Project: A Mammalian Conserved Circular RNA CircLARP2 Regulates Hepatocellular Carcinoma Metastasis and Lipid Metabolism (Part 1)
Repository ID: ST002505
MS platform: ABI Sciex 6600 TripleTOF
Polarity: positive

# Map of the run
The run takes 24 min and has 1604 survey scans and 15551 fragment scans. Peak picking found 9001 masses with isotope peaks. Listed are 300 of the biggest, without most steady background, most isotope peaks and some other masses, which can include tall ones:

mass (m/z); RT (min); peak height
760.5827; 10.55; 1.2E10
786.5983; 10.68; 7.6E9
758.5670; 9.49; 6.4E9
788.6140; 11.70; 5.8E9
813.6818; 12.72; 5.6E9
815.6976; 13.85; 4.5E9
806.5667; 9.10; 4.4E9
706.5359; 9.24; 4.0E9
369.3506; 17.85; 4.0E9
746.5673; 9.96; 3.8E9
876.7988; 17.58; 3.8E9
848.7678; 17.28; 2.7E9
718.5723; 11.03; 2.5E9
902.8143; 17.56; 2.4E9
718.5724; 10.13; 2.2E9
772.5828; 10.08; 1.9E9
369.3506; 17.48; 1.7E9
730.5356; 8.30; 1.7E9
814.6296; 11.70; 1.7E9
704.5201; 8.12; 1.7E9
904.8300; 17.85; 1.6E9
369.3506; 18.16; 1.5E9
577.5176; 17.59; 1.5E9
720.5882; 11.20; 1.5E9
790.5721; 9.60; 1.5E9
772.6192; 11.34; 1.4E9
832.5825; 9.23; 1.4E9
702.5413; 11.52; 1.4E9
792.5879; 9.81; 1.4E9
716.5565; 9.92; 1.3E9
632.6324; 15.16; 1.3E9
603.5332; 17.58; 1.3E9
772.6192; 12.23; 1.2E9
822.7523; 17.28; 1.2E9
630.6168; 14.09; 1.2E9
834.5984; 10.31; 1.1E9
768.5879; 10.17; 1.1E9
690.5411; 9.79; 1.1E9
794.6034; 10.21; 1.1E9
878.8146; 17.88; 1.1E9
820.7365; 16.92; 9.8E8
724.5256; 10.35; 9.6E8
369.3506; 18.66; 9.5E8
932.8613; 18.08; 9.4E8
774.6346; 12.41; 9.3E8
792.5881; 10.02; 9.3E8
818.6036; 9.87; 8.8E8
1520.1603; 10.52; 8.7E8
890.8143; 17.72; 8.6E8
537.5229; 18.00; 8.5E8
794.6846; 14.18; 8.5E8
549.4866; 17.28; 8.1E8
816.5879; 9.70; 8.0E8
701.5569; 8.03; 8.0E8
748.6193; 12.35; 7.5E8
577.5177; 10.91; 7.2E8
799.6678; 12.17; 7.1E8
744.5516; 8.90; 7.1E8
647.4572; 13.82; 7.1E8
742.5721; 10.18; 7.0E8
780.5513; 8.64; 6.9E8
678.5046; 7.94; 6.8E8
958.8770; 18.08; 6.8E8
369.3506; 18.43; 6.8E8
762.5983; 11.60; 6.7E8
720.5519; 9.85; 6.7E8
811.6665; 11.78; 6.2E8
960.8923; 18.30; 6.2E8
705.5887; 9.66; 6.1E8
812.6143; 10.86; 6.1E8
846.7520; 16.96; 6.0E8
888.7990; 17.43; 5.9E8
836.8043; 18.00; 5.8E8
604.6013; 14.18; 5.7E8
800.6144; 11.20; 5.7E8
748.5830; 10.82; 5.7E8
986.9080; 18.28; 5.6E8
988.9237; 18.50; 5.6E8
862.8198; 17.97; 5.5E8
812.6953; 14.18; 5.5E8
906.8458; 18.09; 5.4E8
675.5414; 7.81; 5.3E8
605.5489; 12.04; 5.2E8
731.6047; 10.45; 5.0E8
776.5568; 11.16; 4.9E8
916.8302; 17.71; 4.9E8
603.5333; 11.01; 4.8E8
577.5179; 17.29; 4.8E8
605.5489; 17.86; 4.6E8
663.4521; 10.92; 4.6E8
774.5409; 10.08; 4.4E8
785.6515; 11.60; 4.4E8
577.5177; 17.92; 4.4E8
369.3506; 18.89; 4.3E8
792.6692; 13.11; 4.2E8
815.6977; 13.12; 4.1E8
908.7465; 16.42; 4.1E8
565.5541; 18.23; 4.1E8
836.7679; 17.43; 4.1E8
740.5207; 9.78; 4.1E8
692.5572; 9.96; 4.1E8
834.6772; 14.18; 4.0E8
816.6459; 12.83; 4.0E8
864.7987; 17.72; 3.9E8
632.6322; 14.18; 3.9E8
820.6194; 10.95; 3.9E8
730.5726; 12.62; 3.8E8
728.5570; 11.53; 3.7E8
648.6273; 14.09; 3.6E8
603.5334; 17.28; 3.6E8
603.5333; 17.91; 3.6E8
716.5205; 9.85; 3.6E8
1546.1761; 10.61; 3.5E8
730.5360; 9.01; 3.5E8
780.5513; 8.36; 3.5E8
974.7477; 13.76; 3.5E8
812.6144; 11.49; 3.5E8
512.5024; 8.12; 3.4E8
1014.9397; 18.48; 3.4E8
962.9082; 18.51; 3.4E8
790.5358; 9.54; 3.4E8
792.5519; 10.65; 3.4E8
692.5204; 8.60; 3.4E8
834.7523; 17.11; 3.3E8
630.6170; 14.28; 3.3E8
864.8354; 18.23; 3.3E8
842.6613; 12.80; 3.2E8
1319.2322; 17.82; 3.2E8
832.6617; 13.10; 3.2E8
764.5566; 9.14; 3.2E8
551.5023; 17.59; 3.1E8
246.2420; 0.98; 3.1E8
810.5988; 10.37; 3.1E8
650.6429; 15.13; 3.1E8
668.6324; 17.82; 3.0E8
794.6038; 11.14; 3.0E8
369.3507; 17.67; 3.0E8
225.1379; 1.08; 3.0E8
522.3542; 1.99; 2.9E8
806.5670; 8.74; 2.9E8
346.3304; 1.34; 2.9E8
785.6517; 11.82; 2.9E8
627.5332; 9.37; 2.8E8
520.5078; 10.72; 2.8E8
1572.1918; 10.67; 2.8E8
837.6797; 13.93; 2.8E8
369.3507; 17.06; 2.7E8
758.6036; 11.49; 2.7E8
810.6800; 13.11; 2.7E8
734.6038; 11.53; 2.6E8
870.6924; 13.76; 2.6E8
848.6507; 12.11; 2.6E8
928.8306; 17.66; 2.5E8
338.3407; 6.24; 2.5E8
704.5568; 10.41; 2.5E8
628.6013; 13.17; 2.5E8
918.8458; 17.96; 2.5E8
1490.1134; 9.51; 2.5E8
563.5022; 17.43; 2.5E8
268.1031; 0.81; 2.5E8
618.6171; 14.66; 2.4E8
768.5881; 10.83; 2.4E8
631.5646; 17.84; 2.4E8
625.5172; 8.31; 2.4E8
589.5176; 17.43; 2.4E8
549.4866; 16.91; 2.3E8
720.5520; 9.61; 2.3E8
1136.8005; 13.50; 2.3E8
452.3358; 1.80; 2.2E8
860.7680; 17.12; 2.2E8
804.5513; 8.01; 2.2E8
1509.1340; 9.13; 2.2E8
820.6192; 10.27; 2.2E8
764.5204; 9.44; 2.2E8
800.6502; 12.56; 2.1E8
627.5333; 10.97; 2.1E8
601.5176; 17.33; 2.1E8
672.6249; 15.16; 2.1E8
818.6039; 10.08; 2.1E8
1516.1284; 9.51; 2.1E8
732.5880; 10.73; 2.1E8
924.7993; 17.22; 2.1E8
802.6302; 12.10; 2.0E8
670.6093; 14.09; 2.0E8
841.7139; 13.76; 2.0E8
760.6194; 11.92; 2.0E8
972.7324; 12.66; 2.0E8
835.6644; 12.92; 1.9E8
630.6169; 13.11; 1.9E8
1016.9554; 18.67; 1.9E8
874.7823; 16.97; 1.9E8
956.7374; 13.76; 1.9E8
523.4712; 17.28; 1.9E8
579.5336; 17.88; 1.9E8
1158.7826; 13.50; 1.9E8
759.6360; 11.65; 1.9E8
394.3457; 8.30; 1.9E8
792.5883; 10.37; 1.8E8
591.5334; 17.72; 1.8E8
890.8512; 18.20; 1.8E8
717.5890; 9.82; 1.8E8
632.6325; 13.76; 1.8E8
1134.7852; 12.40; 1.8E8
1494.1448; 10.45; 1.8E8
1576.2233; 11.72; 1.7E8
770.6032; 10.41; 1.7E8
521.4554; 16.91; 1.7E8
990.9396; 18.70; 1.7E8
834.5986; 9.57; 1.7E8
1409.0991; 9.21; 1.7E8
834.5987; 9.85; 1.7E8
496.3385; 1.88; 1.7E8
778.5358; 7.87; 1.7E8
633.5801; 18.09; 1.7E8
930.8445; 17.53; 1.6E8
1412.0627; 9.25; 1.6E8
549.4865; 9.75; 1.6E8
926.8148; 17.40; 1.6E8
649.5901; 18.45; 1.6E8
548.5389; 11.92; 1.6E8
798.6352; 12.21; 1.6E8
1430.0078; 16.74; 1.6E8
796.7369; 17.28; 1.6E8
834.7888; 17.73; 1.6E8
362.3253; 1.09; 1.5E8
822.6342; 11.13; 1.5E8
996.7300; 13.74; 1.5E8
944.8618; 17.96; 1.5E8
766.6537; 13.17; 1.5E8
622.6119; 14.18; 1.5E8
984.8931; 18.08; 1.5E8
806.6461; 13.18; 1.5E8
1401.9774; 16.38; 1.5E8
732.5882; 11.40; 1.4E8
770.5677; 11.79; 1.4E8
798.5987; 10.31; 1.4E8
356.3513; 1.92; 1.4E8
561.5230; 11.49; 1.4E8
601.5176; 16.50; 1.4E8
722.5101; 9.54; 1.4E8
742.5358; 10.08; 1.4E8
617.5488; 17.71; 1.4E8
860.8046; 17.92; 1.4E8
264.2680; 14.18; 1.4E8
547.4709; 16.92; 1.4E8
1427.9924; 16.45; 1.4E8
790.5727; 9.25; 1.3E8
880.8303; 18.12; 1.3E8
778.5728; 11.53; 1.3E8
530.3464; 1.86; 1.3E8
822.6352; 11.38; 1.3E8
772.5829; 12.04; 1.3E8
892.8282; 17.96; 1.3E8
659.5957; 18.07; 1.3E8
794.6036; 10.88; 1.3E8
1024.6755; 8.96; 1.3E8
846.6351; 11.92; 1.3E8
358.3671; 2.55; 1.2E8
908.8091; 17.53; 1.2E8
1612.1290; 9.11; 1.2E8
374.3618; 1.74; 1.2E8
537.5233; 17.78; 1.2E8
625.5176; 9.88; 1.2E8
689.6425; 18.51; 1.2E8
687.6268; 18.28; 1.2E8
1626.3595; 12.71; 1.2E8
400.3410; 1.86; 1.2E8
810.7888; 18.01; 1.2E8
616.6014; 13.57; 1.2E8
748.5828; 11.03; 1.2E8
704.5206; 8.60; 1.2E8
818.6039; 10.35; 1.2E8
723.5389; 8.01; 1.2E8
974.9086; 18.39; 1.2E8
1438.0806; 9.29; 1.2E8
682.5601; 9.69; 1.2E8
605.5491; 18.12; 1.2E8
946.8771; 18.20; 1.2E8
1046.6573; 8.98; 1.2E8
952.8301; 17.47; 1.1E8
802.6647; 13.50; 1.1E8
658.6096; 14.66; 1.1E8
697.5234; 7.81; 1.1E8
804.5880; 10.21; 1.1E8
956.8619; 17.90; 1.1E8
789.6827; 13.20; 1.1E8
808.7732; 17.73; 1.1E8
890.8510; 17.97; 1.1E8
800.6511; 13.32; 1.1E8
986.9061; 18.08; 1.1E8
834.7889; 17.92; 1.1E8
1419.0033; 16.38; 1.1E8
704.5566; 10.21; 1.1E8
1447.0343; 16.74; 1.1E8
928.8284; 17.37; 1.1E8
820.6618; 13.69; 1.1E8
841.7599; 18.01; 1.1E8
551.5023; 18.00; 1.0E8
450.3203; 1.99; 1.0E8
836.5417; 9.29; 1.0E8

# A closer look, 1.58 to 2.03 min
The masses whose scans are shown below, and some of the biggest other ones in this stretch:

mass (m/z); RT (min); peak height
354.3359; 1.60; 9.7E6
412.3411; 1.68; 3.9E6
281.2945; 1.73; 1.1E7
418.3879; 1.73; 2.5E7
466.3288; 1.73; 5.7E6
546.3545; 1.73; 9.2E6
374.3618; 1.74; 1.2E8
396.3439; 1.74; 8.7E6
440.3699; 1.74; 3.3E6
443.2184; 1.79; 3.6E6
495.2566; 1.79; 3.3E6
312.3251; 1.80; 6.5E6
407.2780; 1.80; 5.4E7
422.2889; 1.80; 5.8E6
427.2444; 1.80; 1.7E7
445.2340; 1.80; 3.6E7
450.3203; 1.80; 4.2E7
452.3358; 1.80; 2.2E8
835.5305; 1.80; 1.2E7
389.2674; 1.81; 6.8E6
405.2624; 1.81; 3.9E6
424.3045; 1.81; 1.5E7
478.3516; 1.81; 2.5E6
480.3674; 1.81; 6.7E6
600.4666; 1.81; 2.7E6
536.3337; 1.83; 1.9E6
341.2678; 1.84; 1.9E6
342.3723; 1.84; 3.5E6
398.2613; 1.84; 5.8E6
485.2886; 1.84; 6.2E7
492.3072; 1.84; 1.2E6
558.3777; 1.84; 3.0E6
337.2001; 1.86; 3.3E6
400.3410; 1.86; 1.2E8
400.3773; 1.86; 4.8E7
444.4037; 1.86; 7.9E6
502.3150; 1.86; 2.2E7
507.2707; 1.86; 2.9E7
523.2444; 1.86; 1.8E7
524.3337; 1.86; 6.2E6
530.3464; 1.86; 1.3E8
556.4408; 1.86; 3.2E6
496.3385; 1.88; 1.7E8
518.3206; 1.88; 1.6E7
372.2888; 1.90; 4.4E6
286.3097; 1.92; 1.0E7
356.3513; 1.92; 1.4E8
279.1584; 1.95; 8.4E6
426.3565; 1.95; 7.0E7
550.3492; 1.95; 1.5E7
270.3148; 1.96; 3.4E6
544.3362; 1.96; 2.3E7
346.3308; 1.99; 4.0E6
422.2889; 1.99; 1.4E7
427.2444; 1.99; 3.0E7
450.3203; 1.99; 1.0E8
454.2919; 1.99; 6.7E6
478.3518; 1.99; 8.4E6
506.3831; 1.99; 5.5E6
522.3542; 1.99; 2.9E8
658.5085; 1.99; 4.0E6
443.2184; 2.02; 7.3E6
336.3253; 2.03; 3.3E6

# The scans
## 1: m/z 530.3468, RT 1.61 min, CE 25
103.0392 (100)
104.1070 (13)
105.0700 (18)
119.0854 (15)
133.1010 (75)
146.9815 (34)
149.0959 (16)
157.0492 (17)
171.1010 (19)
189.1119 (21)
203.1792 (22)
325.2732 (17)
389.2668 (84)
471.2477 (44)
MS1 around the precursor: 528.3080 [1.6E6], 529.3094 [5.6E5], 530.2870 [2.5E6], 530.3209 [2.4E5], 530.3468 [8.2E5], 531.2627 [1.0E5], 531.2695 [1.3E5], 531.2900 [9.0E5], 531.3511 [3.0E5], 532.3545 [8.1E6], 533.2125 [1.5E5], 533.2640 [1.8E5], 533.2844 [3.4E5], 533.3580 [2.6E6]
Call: Likely formula C31H44O6 ([M+NH4]+, ion C31H48NO6+). This scan alone may not settle the call. (p = 0.80) The spectrum may be mixed.
Peak formulas, by exact mass:
m/z 325.2732 C20H37O3+
m/z 203.1792 C15H23+
m/z 189.1119 C9H17O4+
m/z 171.1010 C9H15O3+
m/z 157.0492 C7H9O4+
m/z 149.0959 C10H13O+
m/z 133.1010 C10H13+
m/z 119.0854 C9H11+
m/z 105.0700 C8H9+
m/z 103.0392 C4H7O3+

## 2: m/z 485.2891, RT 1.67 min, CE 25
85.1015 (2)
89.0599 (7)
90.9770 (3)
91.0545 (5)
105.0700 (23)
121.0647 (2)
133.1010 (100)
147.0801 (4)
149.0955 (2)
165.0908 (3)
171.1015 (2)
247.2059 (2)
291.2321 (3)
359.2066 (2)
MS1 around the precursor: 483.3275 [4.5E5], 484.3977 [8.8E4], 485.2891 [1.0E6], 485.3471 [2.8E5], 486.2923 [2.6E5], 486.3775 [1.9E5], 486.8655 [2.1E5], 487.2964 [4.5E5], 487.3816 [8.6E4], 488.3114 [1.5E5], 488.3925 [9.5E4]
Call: C29H40O6, [M+H]+: CCCc1ccc(C2OC(C(O)CO)C3OC(c4ccc(CCC)cc4)OC(CCC)C3O2)cc1 or an isomer (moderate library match).
Peak formulas, by exact mass:
m/z 149.0955 C10H13O+
m/z 147.0801 C10H11O+
m/z 133.1010 C10H13+
m/z 105.0700 C8H9+
m/z 91.0545 C7H7+

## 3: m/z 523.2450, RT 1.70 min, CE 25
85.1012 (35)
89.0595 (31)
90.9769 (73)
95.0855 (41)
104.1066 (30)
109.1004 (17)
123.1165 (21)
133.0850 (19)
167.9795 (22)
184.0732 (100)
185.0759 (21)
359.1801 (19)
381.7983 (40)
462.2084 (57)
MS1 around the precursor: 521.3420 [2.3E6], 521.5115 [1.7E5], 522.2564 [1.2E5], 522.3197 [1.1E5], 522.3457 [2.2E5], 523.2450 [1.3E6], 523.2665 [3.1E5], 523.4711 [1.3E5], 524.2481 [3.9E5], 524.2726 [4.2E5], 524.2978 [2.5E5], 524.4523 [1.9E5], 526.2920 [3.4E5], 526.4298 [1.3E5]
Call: Elutes with scan 2, and the two masses fit one molecule, C29H40O6, as [M+H]+ there and [M+K]+ here. Going by this scan only: Small ions: 123.1165 C9H15+, 104.1066 C5H14NO+, 95.0855 C7H11+, 89.0595 C4H9O2+, 85.1012 C6H13+. Often a marker: 104.1066 (choline), 89.0595 (polyethylene glycol unit); isomers are possible.

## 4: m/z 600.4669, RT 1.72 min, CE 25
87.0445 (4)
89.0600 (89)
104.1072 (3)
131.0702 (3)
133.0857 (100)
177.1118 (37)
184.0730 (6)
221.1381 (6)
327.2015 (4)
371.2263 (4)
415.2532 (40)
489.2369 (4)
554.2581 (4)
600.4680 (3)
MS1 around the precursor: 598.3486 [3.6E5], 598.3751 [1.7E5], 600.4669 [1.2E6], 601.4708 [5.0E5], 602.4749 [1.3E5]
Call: [M+NH4]+ of C30H62O10; probably Polidocanol, CCCCCCCCCCCCOCCOCCOCCOCCOCCOCCOCCOCCOCCO or a near isomer. (p = 0.71). Likely class: Organooxygen compounds.
Peak formulas, by exact mass:
m/z 600.4680 C30H66NO10+ (precursor)
m/z 415.2532 C18H39O10+ (loss of C12H27N)
m/z 221.1381 C10H21O5+
m/z 177.1118 C8H17O4+
m/z 133.0857 C6H13O3+
m/z 89.0600 C4H9O2+
m/z 87.0445 C4H7O2+

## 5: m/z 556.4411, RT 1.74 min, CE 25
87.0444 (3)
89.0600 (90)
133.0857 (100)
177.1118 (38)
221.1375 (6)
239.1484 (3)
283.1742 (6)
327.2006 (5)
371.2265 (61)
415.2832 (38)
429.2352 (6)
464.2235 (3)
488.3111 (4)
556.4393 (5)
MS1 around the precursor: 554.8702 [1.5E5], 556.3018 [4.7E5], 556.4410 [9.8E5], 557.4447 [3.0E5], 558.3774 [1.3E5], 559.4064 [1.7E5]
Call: [M+NH4]+ of C28H58O9; probably Octaethylene glycol monododecyl ether, CCCCCCCCCCCCOCCOCCOCCOCCOCCOCCOCCOCCO or a near isomer. (p = 0.72).
Peak formulas, by exact mass:
m/z 556.4393 C28H62NO9+ (precursor)
m/z 327.2006 C14H31O8+
m/z 177.1118 C8H17O4+
m/z 133.0857 C6H13O3+
m/z 89.0600 C4H9O2+

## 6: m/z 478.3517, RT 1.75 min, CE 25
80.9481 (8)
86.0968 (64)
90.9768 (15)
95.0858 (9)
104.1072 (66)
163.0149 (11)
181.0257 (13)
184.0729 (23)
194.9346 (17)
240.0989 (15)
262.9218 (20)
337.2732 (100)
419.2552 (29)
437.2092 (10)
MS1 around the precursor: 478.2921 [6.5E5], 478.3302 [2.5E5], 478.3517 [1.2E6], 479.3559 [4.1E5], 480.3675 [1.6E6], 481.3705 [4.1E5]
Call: Ion formula probably C28H48NO5+. The call may need more than this one scan. (p = 0.81).
Peak formulas, by exact mass:
m/z 337.2732 C21H37O3+ (loss of C7H11NO2)
m/z 240.0989 C12H16O5+•
m/z 104.1072 C5H14NO+
m/z 95.0858 C7H11+
m/z 86.0968 C5H12N+

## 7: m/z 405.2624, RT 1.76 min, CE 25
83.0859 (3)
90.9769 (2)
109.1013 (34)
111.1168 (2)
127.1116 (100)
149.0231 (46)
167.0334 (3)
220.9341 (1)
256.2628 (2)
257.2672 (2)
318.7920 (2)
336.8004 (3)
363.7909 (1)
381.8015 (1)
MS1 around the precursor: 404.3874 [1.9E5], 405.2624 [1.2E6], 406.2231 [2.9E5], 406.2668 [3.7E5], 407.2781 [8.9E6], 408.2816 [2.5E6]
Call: Likely formula C24H36O5 ([M+H]+, ion C24H37O5+). (p = 0.97).
Peak formulas, by exact mass:
m/z 149.0231 C8H5O3+
m/z 127.1116 C8H15O+
m/z 109.1013 C8H13+

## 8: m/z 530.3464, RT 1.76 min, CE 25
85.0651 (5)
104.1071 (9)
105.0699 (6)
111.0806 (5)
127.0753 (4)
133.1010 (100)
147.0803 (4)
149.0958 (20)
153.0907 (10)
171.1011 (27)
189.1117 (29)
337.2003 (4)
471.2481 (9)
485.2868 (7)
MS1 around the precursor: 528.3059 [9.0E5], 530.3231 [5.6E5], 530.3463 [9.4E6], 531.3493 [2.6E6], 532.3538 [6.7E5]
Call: Likely formula C31H44O6 ([M+NH4]+, ion C31H48NO6+). (p = 0.85).
Peak formulas, by exact mass:
m/z 337.2003 C19H29O5+ (loss of C12H19NO)
m/z 189.1117 C9H17O4+
m/z 171.1011 C9H15O3+
m/z 153.0907 C9H13O2+
m/z 149.0958 C10H13O+
m/z 133.1010 C10H13+
m/z 111.0806 C7H11O+
m/z 105.0699 C8H9+
m/z 85.0651 C5H9O+

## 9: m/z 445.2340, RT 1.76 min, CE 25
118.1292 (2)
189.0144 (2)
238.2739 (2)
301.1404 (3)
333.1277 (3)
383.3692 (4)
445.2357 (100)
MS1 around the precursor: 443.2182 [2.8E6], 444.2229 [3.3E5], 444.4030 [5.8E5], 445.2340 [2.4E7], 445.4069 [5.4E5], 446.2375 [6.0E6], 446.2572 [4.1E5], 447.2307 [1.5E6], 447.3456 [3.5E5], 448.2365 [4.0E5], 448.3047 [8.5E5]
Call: Composition C24H38KO5+; not identified further. This ion alone may not settle the call.

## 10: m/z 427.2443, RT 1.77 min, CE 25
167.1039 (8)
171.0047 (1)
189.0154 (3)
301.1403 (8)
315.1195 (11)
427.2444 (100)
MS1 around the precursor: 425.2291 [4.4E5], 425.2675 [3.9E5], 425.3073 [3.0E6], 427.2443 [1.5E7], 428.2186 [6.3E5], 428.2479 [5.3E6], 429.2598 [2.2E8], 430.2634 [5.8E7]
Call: Elutes with scan 7, and together they fit one molecule, C24H36O5, as [M+H]+ there and [M+Na]+ here. So this ion is probably C24H36NaO5+.
Ranked candidates for C24H36O5 [M+Na]+:
CCCCC(CC)COC(=O)c1ccccc1C(=O)OCC(CC)CCC(C)=O (in silico): 8%
2-O-octanoyl 1-O-octyl benzene-1,2-dicarboxylate, CCCCCCCCOC(=O)c1ccccc1C(=O)OC(=O)CCCCCCC: 5%
not listed: 87%
Peak formulas, by exact mass:
m/z 427.2444 C24H36NaO5+ (precursor)
m/z 315.1195 C16H20NaO5+ (loss of C8H16)
m/z 301.1403 C16H22NaO4+ (loss of C8H14O)
m/z 189.0154 C8H6NaO4+
m/z 167.1039 C8H16NaO2+

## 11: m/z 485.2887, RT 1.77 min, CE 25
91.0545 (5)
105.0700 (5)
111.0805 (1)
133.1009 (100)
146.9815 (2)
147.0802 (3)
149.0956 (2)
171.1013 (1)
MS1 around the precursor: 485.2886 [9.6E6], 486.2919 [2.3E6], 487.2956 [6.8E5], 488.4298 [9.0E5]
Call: Level 3: C29H40O6 | [M+H]+ | CCCc1ccc(C2OC(C(O)CO)C3OC(c4ccc(CCC)cc4)OC(CCC)C3O2)cc1 or isomer.
Peak formulas, by exact mass:
m/z 149.0956 C10H13O+
m/z 147.0802 C10H11O+
m/z 133.1009 C10H13+
m/z 111.0805 C7H11O+
m/z 105.0700 C8H9+
m/z 91.0545 C7H7+

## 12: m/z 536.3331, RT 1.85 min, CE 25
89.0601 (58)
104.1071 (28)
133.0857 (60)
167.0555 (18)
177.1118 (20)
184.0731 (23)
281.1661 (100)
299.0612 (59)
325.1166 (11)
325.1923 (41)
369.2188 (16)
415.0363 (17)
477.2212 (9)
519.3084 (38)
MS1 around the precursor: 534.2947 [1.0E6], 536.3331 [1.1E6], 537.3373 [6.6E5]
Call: Losses from the precursor: NH3 to 519.3084. Small ions: 133.0857 C6H13O3+, 104.1071 C5H14NO+, 89.0601 C4H9O2+. Often a marker: 133.0857 (polyethylene glycol unit), 104.1071 (choline), 89.0601 (polyethylene glycol unit); isomers are possible.

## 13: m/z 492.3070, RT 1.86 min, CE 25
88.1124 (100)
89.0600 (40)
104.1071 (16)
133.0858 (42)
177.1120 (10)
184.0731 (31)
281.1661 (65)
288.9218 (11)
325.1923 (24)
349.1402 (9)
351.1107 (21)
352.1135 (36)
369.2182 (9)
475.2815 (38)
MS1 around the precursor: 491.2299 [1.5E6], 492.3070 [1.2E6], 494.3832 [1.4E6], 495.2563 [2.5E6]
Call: Lipid: LPC 16:2 (C24H46NO7P, [M+H]+).
Peak formulas, by exact mass:
m/z 475.2815 C24H44O7P+ (loss of NH3)
m/z 349.1402 C15H26O7P+ (loss of C9H21N)
m/z 184.0731 C5H15NO4P+
m/z 104.1071 C5H14NO+
m/z 88.1124 C5H14N+

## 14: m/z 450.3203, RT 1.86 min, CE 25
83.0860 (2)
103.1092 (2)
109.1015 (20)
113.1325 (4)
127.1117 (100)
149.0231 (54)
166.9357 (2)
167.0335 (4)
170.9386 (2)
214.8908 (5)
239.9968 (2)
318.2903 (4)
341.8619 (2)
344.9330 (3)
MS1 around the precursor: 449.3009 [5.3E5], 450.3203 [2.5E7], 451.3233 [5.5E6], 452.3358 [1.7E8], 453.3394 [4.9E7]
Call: Ion formula probably C26H44NO5+. (p = 0.82).
Peak formulas, by exact mass:
m/z 167.0335 C8H7O4+
m/z 149.0231 C8H5O3+
m/z 127.1117 C8H15O+
m/z 109.1015 C8H13+

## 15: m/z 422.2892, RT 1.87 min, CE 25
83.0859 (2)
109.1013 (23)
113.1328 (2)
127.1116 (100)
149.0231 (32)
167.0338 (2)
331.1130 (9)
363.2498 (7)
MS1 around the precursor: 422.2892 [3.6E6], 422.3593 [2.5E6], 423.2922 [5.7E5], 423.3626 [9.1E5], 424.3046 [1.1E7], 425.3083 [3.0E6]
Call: Appears at about the same time as scan 7, and together they fit one molecule, C24H36O5, as [M+H]+ there and [M+NH4]+ here. So this ion is probably C24H40NO5+.
Peak formulas, by exact mass:
m/z 149.0231 C8H5O3+
m/z 127.1116 C8H15O+
m/z 109.1013 C8H13+

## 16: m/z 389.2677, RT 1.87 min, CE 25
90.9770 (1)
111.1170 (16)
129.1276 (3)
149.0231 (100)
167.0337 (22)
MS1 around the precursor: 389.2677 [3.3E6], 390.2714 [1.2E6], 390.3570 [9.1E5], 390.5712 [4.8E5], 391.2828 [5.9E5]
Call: Composition C24H37O4+; not identified further. (p = 0.99).
Peak formulas, by exact mass:
m/z 167.0337 C8H7O4+
m/z 149.0231 C8H5O3+
m/z 111.1170 C8H15+

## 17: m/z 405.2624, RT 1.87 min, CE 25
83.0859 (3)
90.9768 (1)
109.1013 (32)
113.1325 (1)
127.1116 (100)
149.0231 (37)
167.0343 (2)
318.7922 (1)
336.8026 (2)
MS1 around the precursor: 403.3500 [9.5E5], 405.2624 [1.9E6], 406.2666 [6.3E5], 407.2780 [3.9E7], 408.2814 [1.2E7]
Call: Likely formula C24H36O5 ([M+H]+, ion C24H37O5+). (p = 0.98).
Peak formulas, by exact mass:
m/z 149.0231 C8H5O3+
m/z 127.1116 C8H15O+
m/z 109.1013 C8H13+

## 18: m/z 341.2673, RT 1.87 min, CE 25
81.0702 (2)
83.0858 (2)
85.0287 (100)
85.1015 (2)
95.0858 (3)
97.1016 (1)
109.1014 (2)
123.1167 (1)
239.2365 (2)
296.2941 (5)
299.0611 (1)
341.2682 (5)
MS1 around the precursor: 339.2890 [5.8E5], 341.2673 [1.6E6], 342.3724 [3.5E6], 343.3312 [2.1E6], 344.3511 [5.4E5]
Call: Composition C20H37O4+; not identified further. (p = 0.93).
Peak formulas, by exact mass:
m/z 341.2682 C20H37O4+ (precursor)
m/z 85.0287 C4H5O2+

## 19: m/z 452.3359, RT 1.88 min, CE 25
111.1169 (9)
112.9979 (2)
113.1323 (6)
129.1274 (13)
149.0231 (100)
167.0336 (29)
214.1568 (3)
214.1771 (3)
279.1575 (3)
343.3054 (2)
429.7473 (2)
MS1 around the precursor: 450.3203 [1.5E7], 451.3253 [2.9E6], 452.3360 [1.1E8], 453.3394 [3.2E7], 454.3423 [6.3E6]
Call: Likely formula C26H42O5 ([M+NH4]+, ion C26H46NO5+). (p = 0.97).
Peak formulas, by exact mass:
m/z 167.0336 C8H7O4+
m/z 149.0231 C8H5O3+
m/z 129.1274 C8H17O+
m/z 113.1323 C8H17+
m/z 111.1169 C8H15+

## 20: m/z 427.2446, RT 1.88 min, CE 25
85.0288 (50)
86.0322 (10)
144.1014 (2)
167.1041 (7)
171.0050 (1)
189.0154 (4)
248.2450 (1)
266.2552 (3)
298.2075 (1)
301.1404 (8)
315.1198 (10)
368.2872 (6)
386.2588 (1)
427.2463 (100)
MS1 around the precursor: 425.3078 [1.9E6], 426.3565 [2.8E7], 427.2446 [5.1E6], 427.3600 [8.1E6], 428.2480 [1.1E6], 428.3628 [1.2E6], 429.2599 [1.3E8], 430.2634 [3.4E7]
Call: Elutes with scan 7, and together they fit one molecule, C24H36O5, as [M+H]+ there and [M+Na]+ here. The ion is then C24H36NaO5+.
Ranked candidates for C24H36O5 [M+Na]+:
2-O-octanoyl 1-O-octyl benzene-1,2-dicarboxylate, CCCCCCCCOC(=O)c1ccccc1C(=O)OC(=O)CCCCCCC: 17%
not listed: 83%
Peak formulas, by exact mass:
m/z 427.2463 C24H36NaO5+ (precursor)
m/z 315.1198 C16H20NaO5+ (loss of C8H16)
m/z 301.1404 C16H22NaO4+ (loss of C8H14O)
m/z 189.0154 C8H6NaO4+
m/z 167.1041 C8H16NaO2+
m/z 85.0288 C4H5O2+

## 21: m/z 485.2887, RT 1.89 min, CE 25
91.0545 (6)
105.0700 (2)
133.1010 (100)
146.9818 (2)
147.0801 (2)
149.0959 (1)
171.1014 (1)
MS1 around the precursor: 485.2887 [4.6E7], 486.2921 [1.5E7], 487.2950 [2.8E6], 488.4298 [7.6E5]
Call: Likely CCCc1ccc(C2OC(C(O)CO)C3OC(c4ccc(CCC)cc4)OC(CCC)C3O2)cc1 (C29H40O6, [M+H]+). (p = 0.86).
Ranked candidates for C29H40O6 [M+H]+:
CCCc1ccc(C2OC(C(O)CO)C3OC(c4ccc(CCC)cc4)OC(CCC)C3O2)cc1: 86%
not listed: 14%
Peak formulas, by exact mass:
m/z 133.1010 C10H13+
m/z 91.0545 C7H7+ benzyl/tropylium

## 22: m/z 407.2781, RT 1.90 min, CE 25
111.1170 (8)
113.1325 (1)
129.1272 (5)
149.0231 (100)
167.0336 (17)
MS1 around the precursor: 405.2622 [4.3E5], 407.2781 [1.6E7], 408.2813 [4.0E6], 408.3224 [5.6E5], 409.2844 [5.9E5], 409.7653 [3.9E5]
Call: Comes out with scan 9, and the two masses fit one molecule, C24H38O5, as [M+K]+ there and [M+H]+ here. The ion is then C24H39O5+.
Ranked candidates for C24H38O5 [M+H]+:
CCCCC(CC)COC(=O)c1ccccc1C(=O)OCC(CC)CC(O)CC: 5%
CCCCCCCCOC(=O)c1ccccc1C(=O)OCCCCCCCCO (in silico): 5%
not listed: 90%
Peak formulas, by exact mass:
m/z 167.0336 C8H7O4+
m/z 149.0231 C8H5O3+
m/z 129.1272 C8H17O+
m/z 111.1170 C8H15+

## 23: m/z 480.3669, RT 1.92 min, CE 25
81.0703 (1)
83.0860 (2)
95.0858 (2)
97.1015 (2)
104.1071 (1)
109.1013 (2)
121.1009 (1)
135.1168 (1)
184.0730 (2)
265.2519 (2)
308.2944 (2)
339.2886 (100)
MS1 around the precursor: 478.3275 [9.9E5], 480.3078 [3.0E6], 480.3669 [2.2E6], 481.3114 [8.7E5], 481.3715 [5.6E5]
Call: Ion formula probably C28H50NO5+. (p = 0.84) The spectrum may be mixed.
Peak formulas, by exact mass:
m/z 339.2886 C21H39O3+ (loss of C7H11NO2)

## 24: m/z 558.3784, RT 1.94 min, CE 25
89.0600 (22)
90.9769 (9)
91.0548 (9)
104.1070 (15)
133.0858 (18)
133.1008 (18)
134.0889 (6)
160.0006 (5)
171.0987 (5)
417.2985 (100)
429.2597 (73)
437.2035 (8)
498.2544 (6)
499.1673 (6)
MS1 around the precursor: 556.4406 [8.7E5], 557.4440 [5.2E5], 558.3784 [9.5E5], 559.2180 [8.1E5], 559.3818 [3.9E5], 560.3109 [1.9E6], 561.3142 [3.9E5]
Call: Composition C33H52NO6+; not identified further.

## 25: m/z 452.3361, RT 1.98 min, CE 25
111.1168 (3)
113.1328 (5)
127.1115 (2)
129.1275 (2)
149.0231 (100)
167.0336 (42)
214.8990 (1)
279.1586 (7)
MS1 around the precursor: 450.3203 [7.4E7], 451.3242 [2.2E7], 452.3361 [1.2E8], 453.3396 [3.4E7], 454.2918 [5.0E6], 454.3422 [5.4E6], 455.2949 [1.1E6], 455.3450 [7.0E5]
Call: Likely formula C26H42O5 ([M+NH4]+, ion C26H46NO5+). (p = 0.97).
Peak formulas, by exact mass:
m/z 279.1586 C16H23O4+ (loss of C10H23NO)
m/z 167.0336 C8H7O4+
m/z 149.0231 C8H5O3+
m/z 113.1328 C8H17+

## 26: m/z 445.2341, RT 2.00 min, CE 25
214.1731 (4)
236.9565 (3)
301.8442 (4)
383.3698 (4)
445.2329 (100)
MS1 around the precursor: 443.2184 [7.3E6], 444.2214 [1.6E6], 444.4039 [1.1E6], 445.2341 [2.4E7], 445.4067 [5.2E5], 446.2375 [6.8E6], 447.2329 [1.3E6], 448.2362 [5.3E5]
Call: Comes out with scan 22, and together they fit one molecule, C24H38O5, as [M+H]+ there and [M+K]+ here. The ion is then C24H38KO5+.

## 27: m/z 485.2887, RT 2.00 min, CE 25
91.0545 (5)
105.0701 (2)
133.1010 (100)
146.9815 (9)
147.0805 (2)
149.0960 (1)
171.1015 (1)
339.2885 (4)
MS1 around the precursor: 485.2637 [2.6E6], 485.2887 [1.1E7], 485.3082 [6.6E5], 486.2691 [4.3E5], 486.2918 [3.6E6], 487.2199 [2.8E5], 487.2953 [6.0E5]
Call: Likely CCCc1ccc(C2OC(C(O)CO)C3OC(c4ccc(CCC)cc4)OC(CCC)C3O2)cc1 (C29H40O6, [M+H]+). (p = 0.85).
Ranked candidates for C29H40O6 [M+H]+:
CCCc1ccc(C2OC(C(O)CO)C3OC(c4ccc(CCC)cc4)OC(CCC)C3O2)cc1: 85%
not listed: 15%
Peak formulas, by exact mass:
m/z 133.1010 C10H13+
m/z 91.0545 C7H7+ benzyl/tropylium

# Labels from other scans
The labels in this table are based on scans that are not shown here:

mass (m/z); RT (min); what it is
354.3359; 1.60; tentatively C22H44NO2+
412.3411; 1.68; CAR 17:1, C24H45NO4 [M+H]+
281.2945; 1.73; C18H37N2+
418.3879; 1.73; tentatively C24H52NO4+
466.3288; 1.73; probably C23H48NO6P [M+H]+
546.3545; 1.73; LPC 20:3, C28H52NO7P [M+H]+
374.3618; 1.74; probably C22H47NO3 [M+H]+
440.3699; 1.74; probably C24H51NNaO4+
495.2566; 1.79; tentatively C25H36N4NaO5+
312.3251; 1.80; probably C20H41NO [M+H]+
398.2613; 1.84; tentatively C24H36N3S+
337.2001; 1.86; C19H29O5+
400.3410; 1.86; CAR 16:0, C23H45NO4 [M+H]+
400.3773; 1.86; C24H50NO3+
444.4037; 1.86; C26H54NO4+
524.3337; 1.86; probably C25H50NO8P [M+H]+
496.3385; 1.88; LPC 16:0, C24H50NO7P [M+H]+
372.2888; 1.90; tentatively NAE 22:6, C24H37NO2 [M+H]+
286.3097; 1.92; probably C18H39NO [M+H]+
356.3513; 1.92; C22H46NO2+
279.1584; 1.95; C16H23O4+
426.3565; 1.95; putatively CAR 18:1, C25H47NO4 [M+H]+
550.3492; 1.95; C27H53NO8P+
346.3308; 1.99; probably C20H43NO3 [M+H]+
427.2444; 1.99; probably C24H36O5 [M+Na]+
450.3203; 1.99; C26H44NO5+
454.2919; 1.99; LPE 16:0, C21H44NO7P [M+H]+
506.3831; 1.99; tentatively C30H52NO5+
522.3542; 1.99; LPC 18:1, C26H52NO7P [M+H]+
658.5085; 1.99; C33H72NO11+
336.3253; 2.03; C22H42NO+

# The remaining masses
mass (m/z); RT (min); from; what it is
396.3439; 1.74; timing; probably [M+Na]+ of the molecule that gives 374.3618 (C22H47NO3)
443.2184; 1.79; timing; probably [M+K]+ of the molecule that gives 427.2444 (C24H36O5)
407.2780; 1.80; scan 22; probably C24H38O5 [M+H]+
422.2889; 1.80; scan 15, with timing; probably [M+NH4]+ of the molecule that gives 427.2444 (C24H36O5)
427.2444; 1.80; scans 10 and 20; probably C24H36O5 [M+Na]+
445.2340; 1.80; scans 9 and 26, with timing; probably [M+K]+ of the molecule that gives 407.2780 (C24H38O5)
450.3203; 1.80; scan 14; tentatively C26H44NO5+
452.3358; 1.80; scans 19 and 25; probably C26H42O5 [M+NH4]+
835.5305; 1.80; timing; probably [2M+Na]+ of the molecule that gives 407.2780 (C24H38O5)
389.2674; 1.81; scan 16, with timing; probably [M+H-H2O]+ of the molecule that gives 407.2780 (C24H38O5)
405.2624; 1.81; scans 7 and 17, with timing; probably [M+H]+ of the molecule that gives 427.2444 (C24H36O5)
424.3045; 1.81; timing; probably [M+NH4]+ of the molecule that gives 407.2780 (C24H38O5)
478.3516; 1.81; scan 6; tentatively C28H48NO5+
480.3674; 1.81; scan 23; tentatively C28H50NO5+ (the spectrum may be mixed)
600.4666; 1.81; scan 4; likely Polidocanol or an isomer, C30H62O10 [M+NH4]+, usually a lab contaminant
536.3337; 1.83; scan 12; unknown
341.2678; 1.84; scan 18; C20H37O4+
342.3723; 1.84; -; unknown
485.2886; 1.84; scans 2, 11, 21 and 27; likely CCCc1ccc(C2OC(C(O)CO)C3OC(c4ccc(CCC)cc4)OC(CCC)C3O2)cc1, C29H40O6 [M+H]+
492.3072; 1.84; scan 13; LPC 16:2, C24H46NO7P [M+H]+
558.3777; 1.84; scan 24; probably C33H52NO6+
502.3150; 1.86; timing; probably [M+NH4]+ of the molecule that gives 485.2886 (C29H40O6)
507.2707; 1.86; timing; probably [M+Na]+ of the molecule that gives 485.2886 (C29H40O6)
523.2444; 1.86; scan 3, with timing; probably [M+K]+ of the molecule that gives 485.2886 (C29H40O6)
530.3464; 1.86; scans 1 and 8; probably C31H44O6 [M+NH4]+ (the spectrum may be mixed)
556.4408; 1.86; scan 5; likely Octaethylene glycol monododecyl ether or an isomer, C28H58O9 [M+NH4]+, usually a lab contaminant
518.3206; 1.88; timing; probably [M+Na]+ of the molecule that gives 496.3385 (LPC 16:0)
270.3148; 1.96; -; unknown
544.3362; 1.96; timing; probably [M+Na]+ of the molecule that gives 522.3542 (LPC 18:1)
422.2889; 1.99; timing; probably [M+NH4]+ of the molecule that gives 427.2444 (C24H36O5)
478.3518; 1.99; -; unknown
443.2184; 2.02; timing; probably [M+K]+ of the molecule that gives 427.2444 (C24H36O5)

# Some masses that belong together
- At 1.74 min, 2 masses probably come from one molecule, C22H47NO3: 374.3618 [M+H]+ and 396.3439 [M+Na]+.
- At 1.80 min, 5 masses probably come from one molecule, C24H38O5: 407.2780 [M+H]+, 424.3045 [M+NH4]+, 445.2340 [M+K]+, 389.2674 [M+H-H2O]+ and 835.5305 [2M+Na]+.
- At 1.80 min, 4 masses probably come from one molecule, C24H36O5: 427.2444 [M+Na]+, 405.2624 [M+H]+, 422.2889 [M+NH4]+ and 443.2184 [M+K]+.
- At 1.84 min, 4 masses probably come from one molecule, likely CCCc1ccc(C2OC(C(O)CO)C3OC(c4ccc(CCC)cc4)OC(CCC)C3O2)cc1 (C29H40O6): 485.2886 [M+H]+, 507.2707 [M+Na]+, 502.3150 [M+NH4]+ and 523.2444 [M+K]+.
- At 1.88 min, 2 masses probably come from one molecule, LPC 16:0 (C24H50NO7P): 496.3385 [M+H]+ and 518.3206 [M+Na]+.
- At 1.99 min, 2 masses probably come from one molecule, LPC 18:1 (C26H52NO7P): 522.3542 [M+H]+ and 544.3362 [M+Na]+.
- At 1.99 min, 3 masses probably come from one molecule, C24H36O5: 427.2444 [M+Na]+, 422.2889 [M+NH4]+ and 443.2184 [M+K]+.